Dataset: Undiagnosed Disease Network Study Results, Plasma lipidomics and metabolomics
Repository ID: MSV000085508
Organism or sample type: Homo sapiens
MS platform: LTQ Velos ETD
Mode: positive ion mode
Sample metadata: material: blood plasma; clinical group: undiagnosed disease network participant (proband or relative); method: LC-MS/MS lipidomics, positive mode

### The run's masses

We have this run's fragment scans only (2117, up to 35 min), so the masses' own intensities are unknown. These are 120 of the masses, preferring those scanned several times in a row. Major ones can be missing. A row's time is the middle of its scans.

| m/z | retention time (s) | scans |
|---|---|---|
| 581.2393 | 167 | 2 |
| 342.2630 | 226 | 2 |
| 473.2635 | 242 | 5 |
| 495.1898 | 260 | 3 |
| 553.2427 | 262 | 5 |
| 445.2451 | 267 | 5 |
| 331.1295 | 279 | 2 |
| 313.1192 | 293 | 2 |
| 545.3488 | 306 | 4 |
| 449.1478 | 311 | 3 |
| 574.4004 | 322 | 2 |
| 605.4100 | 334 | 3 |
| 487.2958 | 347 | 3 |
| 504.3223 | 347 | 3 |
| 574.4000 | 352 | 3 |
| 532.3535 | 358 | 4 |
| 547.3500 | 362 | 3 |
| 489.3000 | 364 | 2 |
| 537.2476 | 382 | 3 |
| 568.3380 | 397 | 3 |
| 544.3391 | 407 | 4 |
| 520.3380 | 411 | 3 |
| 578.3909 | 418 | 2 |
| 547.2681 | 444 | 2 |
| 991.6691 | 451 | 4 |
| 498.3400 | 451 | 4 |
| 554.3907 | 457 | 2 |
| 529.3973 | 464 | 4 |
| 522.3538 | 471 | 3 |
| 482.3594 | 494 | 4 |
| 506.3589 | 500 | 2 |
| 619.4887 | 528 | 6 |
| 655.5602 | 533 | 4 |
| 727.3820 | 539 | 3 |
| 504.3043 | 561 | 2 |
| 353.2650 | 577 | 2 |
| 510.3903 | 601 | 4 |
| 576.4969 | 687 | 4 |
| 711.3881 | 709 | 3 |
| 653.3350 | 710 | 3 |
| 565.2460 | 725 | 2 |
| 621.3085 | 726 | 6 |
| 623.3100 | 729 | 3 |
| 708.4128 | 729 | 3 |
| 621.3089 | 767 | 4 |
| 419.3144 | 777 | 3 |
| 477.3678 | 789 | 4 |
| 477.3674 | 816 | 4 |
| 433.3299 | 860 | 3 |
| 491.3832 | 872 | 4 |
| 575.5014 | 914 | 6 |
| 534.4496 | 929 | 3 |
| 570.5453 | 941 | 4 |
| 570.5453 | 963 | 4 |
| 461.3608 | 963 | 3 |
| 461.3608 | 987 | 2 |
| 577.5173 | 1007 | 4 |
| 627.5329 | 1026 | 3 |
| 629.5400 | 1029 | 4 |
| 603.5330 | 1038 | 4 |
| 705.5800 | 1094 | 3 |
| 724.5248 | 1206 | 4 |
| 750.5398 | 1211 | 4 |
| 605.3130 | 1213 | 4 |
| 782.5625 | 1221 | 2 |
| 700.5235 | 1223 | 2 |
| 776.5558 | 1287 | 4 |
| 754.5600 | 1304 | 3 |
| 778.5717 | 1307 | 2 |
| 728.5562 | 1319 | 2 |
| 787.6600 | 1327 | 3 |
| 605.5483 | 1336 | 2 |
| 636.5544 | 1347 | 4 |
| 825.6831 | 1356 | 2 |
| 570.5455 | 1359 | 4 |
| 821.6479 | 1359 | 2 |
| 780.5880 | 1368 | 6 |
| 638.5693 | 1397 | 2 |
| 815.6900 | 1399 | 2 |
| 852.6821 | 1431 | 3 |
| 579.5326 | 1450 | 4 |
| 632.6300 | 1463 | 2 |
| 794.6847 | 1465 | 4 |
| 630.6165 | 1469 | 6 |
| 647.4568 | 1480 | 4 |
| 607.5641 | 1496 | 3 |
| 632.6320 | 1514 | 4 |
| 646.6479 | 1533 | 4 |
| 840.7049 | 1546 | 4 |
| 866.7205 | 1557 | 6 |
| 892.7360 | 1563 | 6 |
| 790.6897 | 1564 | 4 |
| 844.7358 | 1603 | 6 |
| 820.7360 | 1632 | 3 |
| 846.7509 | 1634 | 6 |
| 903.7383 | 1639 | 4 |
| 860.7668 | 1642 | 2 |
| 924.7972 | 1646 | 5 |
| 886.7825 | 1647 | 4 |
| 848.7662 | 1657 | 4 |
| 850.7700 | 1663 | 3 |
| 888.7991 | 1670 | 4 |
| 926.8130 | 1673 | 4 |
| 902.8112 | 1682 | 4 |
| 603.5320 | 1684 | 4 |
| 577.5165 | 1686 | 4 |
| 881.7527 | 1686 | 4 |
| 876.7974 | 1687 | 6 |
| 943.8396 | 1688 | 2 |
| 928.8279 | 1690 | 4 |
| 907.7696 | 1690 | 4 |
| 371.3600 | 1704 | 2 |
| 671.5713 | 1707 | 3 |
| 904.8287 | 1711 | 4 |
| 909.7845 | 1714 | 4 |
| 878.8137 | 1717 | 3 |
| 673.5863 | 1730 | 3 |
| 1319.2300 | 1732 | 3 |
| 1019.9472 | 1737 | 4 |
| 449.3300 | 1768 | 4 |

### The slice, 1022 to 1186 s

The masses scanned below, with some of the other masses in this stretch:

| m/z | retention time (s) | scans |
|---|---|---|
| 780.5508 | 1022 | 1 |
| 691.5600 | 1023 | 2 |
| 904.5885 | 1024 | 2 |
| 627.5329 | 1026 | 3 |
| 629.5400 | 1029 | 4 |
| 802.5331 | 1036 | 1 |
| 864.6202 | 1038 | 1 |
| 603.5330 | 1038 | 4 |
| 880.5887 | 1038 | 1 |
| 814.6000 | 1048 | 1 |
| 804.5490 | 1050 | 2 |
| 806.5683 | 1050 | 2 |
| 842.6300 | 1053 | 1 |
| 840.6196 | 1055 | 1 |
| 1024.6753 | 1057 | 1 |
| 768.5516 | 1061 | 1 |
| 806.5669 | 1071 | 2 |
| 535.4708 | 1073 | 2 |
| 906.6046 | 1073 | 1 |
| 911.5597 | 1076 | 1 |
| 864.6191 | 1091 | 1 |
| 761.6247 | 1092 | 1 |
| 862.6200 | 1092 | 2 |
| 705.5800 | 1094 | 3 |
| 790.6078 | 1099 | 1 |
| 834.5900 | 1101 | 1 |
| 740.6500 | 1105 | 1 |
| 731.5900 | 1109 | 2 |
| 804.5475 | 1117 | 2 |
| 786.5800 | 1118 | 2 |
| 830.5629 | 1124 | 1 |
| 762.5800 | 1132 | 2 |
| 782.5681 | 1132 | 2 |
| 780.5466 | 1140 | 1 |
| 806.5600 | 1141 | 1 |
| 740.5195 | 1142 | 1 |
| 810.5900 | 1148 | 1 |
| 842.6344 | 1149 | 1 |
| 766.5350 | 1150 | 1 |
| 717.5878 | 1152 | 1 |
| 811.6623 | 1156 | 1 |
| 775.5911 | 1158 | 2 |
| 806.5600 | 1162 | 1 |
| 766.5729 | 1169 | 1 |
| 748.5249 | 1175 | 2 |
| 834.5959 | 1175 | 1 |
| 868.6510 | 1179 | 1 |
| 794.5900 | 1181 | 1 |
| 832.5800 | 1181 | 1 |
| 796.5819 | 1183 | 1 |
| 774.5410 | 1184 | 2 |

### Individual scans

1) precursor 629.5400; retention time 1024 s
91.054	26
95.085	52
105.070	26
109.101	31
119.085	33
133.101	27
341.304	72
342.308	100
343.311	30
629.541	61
Best ion formula, uncertain: C41H71O4+. The selected precursor is its M+2 isotope peak.

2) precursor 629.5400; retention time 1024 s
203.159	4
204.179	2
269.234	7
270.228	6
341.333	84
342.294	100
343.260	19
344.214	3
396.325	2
Best ion formula, uncertain: C41H71O4+. The selected precursor is its M+2 isotope peak.

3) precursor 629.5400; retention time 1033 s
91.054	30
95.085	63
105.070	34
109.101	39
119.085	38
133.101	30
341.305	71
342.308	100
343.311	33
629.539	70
Best ion formula, uncertain: C41H71O4+. The selected precursor is its M+2 isotope peak.

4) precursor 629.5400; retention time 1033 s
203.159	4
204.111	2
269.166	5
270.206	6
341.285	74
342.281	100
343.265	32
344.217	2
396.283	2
Best ion formula, uncertain: C41H71O4+. The selected precursor is its M+2 isotope peak.

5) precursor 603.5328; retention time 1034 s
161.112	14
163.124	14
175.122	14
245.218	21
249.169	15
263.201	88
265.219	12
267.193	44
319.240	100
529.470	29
Best ion formula, uncertain: C39H71O4+.

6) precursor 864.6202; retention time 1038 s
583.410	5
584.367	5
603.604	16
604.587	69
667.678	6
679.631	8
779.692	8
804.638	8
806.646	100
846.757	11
Best ion formula, uncertain: C46H90NO11S+. This scan alone may not settle the call.
Peaks:
603.604 C41H79O2+

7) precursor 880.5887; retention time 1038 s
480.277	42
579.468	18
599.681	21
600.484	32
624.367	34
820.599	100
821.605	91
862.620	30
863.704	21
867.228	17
Best ion formula, uncertain: C45H87NO13P+. This scan alone may not settle the call.

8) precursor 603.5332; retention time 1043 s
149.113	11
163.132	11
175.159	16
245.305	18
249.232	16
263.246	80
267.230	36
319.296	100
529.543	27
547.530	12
Best ion formula, uncertain: C39H71O4+.

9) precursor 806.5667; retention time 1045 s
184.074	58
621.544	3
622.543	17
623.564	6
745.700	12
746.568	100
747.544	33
phosphatidylcholine; PC 38:6; C46H80NO8P; [M+H]+. Sum composition; the individual chains are not resolved.
Peaks:
184.074 C5H15NO4P+

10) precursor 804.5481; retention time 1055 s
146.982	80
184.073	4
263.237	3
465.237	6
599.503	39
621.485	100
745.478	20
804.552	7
C44H80NNaO8P+; most likely C44H80NO8P as [M+Na]+. No structure assigned.
Peaks:
804.552 precursor
745.478 C41H71NaO8P+ (C3H9N lost)
599.503 C39H67O4+
465.237 C23H39NaO6P+
146.982 C2H5NaO4P+

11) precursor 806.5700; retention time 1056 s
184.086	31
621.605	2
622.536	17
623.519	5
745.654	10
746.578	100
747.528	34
Best ion formula, uncertain: C46H81NO8P+. This scan alone may not settle the call.

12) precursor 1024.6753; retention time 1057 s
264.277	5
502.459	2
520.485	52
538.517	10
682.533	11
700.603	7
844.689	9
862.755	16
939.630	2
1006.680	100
Ion formula C52H98NO18+; adduct and structure open. This scan alone may not settle the call.

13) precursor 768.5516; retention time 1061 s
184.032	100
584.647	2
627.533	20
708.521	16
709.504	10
Ion formula C43H79NO8P+; adduct and structure open.

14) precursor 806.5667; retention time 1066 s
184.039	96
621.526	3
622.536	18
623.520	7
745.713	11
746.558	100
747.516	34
C46H81NO8P+; most likely C46H80NO8P as [M+H]+. No structure assigned. This scan alone may not settle the call.
Peaks:
747.516 C43H74NO7P+•
746.558 C45H79O6P+•
184.039 C11H6NO2+

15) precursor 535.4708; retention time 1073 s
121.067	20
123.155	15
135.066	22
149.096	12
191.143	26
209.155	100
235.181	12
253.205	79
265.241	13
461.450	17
Ion formula C34H63O4+; adduct and structure open. This scan alone may not settle the call.

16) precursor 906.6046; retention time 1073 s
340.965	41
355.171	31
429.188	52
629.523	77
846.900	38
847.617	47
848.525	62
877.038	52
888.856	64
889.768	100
Best ion formula, uncertain: C47H89NO13P+. This ion alone may not settle the call.

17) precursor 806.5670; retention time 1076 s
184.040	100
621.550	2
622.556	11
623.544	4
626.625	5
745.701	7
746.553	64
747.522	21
C46H81NO8P+; most likely C46H80NO8P as [M+H]+. No structure assigned.
Peaks:
622.556 C42H72NO2+ (C4H9O6P lost)
184.040 C11H6NO2+

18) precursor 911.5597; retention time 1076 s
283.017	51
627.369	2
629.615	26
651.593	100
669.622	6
C47H85NaO13P+; most likely C47H85O13P as [M+Na]+. No structure assigned. Likely class: Glycerophospholipids.
Peaks:
283.017 C6H13NaO9P+

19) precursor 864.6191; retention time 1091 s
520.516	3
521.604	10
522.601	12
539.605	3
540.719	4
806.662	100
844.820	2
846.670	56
Best ion formula, uncertain: C46H88NO13+. The selected precursor is its M+2 isotope peak.

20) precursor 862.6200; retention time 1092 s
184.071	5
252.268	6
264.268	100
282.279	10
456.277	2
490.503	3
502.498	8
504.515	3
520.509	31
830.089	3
A weak lead: Hex2Cer 34:1;O2, C46H87NO13, [M+H]+.
Peaks:
520.509 C34H66NO2+
502.498 C34H64NO+
282.279 C18H36NO+
264.268 C18H34N+
252.268 C17H34N+

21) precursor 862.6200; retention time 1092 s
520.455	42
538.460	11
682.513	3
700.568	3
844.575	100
Ion formula C46H88NO13+; adduct and structure open. This scan alone may not settle the call. Much of the strong signal is not assigned to this ion.

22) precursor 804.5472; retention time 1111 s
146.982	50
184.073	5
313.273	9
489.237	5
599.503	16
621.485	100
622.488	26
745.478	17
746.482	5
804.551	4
C44H80NNaO8P+; most likely C44H80NO8P as [M+Na]+. No structure assigned.
Peaks:
804.551 precursor
745.478 C41H71NaO8P+ (C3H9N lost)
599.503 C39H67O4+
489.237 C25H39NaO6P+
313.273 C19H37O3+
146.982 C2H5NaO4P+

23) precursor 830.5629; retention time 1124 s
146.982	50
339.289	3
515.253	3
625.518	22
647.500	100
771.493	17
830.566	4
C46H82NNaO8P+; most likely C46H82NO8P as [M+Na]+. No structure assigned.
Peaks:
830.566 precursor
771.493 C43H73NaO8P+ (C3H9N lost)
625.518 C41H69O4+
146.982 C2H5NaO4P+

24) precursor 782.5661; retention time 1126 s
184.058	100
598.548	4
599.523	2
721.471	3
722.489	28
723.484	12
Ion formula C44H81NO8P+; adduct and structure open.

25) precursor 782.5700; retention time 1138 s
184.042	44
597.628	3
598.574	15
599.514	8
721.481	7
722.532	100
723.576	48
Best ion formula, uncertain: C44H81NO8P+. This scan alone may not settle the call.

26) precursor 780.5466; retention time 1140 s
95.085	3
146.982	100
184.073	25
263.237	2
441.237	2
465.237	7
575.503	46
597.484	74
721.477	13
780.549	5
C42H80NNaO8P+; most likely C42H80NO8P as [M+Na]+. No structure assigned. Likely class: Glycerophospholipids.
Peaks:
780.549 precursor
721.477 C39H71NaO8P+ (C3H9N lost)
575.503 C37H67O4+
465.237 C23H39NaO6P+
146.982 C2H5NaO4P+

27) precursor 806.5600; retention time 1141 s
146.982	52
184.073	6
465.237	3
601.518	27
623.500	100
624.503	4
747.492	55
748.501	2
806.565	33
Best ion formula, uncertain: C44H82NNaO8P+. Likely class: Glycerophospholipids.
Peaks:
806.565 precursor
747.492 C41H73NaO8P+ (C3H9N lost)
601.518 C39H69O4+
146.982 C2H5NaO4P+

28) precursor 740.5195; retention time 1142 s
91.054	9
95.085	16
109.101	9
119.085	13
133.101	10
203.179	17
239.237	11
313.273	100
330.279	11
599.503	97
phosphatidylethanolamine; PE 36:4; C41H74NO8P; [M+H]+.
Peaks:
599.503 C39H67O4+ (C2H8NO4P lost)
330.279 C22H36NO+
313.273 C19H37O3+
239.237 C16H31O+
203.179 C15H23+
133.101 C10H13+
119.085 C9H11+
109.101 C8H13+
95.085 C7H11+
91.054 C7H7+

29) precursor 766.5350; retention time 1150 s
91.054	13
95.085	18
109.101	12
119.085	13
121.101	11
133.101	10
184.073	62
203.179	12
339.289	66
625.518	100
Ion formula C43H77NO8P+; adduct and structure open. Likely class: Glycerophospholipids.
Peaks:
625.518 C41H69O4+ (C2H8NO4P lost)
339.289 C21H39O3+
203.179 C15H23+
184.073 C5H15NO4P+
133.101 C10H13+
121.101 C9H13+
119.085 C9H11+
109.101 C8H13+
95.085 C7H11+
91.054 C7H7+

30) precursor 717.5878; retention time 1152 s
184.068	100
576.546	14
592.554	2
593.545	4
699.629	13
Ion formula C40H82N2O6P+; adduct and structure open.

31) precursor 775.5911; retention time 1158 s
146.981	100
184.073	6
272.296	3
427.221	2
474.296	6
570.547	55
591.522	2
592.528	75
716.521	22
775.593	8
Best ion formula, uncertain: C42H84N2O8P+. This scan alone may not settle the call.
Peaks:
775.593 precursor
716.521 C39H75NO8P+ (C3H9N lost)
592.528 C37H70NO4+ (C5H14NO4P lost)
570.547 C38H70N2O+•
474.296 C24H45NO6P+
184.073 C5H15NO4P+

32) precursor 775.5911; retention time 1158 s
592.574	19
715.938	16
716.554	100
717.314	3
Best ion formula, uncertain: C42H84N2O8P+. This scan alone may not settle the call.

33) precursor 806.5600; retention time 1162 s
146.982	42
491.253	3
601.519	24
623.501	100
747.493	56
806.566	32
Probably PC 36:3, C44H82NO8P, as [M+Na]+.
Peaks:
806.566 precursor
747.493 C41H73NaO8P+ (C3H9N lost)
601.519 C39H69O4+
146.982 C2H5NaO4P+

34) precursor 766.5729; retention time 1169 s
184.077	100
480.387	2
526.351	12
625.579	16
Best ion formula, uncertain: C44H81NO7P+.

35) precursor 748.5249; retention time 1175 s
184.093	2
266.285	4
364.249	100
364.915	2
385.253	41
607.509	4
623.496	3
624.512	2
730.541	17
Best ion formula, uncertain: C43H75NO7P+.

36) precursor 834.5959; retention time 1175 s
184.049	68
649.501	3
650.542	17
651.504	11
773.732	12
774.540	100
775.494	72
A weak lead: PC 40:6, C48H84NO8P, [M+H]+. This scan alone may not settle the call.
Peaks:
774.540 C45H77NO7P+ (C3H8O lost)

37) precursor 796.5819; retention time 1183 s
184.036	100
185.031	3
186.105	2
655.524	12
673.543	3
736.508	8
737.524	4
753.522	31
C45H83NO8P+; most likely C45H82NO8P as [M+H]+. No structure assigned. Likely class: Glycerophospholipids.
Peaks:
655.524 C35H76O8P+ (C10H7N lost)
184.036 C4H11NO5P+

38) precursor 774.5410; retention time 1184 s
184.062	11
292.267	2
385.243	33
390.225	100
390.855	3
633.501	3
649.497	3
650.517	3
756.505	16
Best ion formula, uncertain: C45H77NO7P+. This scan alone may not settle the call.

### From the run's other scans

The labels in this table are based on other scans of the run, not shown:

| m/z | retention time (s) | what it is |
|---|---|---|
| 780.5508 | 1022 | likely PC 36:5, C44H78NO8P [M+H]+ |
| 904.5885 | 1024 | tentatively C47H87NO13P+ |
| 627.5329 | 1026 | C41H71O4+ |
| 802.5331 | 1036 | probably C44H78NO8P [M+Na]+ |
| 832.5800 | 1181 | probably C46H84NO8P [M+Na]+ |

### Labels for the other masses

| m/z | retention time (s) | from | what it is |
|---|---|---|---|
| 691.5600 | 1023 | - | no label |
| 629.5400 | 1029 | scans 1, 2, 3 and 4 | perhaps an isotope peak of C41H71O4+ |
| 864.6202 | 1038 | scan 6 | tentatively C46H90NO11S+ |
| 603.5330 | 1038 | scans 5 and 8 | tentatively C39H71O4+ |
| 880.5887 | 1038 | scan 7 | tentatively C45H87NO13P+ |
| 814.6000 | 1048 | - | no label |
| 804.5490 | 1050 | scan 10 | probably C44H80NO8P [M+Na]+ |
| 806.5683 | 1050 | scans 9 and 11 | PC 38:6, C46H80NO8P [M+H]+ |
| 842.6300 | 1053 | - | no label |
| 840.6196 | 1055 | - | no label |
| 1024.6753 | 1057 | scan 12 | probably C52H98NO18+ |
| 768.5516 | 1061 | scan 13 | probably C43H79NO8P+ |
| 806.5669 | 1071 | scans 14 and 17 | probably C46H80NO8P [M+H]+ |
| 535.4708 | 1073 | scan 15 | probably C34H63O4+ |
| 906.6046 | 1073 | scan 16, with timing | probably [M+NH4]+ of the molecule that gives 911.5597 (C47H85O13P) |
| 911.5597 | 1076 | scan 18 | probably C47H85O13P [M+Na]+ |
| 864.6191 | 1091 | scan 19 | perhaps an isotope peak of C46H88NO13+ |
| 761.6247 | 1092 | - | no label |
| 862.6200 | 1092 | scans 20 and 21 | tentatively Hex2Cer 34:1;O2, C46H87NO13 [M+H]+ |
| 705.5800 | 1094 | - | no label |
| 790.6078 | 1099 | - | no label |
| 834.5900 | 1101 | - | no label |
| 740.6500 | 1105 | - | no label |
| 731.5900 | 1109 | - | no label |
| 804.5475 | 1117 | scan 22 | probably C44H80NO8P [M+Na]+ |
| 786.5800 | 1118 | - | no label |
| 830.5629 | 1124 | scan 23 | probably C46H82NO8P [M+Na]+ |
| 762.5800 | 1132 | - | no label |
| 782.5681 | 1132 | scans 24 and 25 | probably C44H81NO8P+ |
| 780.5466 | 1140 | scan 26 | probably C42H80NO8P [M+Na]+ |
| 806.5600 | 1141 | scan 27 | tentatively C44H82NNaO8P+ |
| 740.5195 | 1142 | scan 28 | PE 36:4, C41H74NO8P [M+H]+ |
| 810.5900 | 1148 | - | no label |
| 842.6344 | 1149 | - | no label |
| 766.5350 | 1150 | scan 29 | C43H77NO8P+ |
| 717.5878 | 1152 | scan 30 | probably C40H82N2O6P+ |
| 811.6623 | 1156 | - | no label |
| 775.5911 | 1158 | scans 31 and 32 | tentatively C42H84N2O8P+ |
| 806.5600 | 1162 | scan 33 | likely PC 36:3, C44H82NO8P [M+Na]+ |
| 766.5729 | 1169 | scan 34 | tentatively C44H81NO7P+ |
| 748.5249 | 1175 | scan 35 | tentatively C43H75NO7P+ |
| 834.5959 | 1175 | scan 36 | tentatively PC 40:6, C48H84NO8P [M+H]+ |
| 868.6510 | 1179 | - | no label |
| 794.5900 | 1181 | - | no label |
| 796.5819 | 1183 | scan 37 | probably C45H82NO8P [M+H]+ |
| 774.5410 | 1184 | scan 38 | tentatively C45H77NO7P+ |

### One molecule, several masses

- At 1076 s, 2 masses probably come from one molecule, C47H85O13P: 911.5597 [M+Na]+ and 906.6046 [M+NH4]+.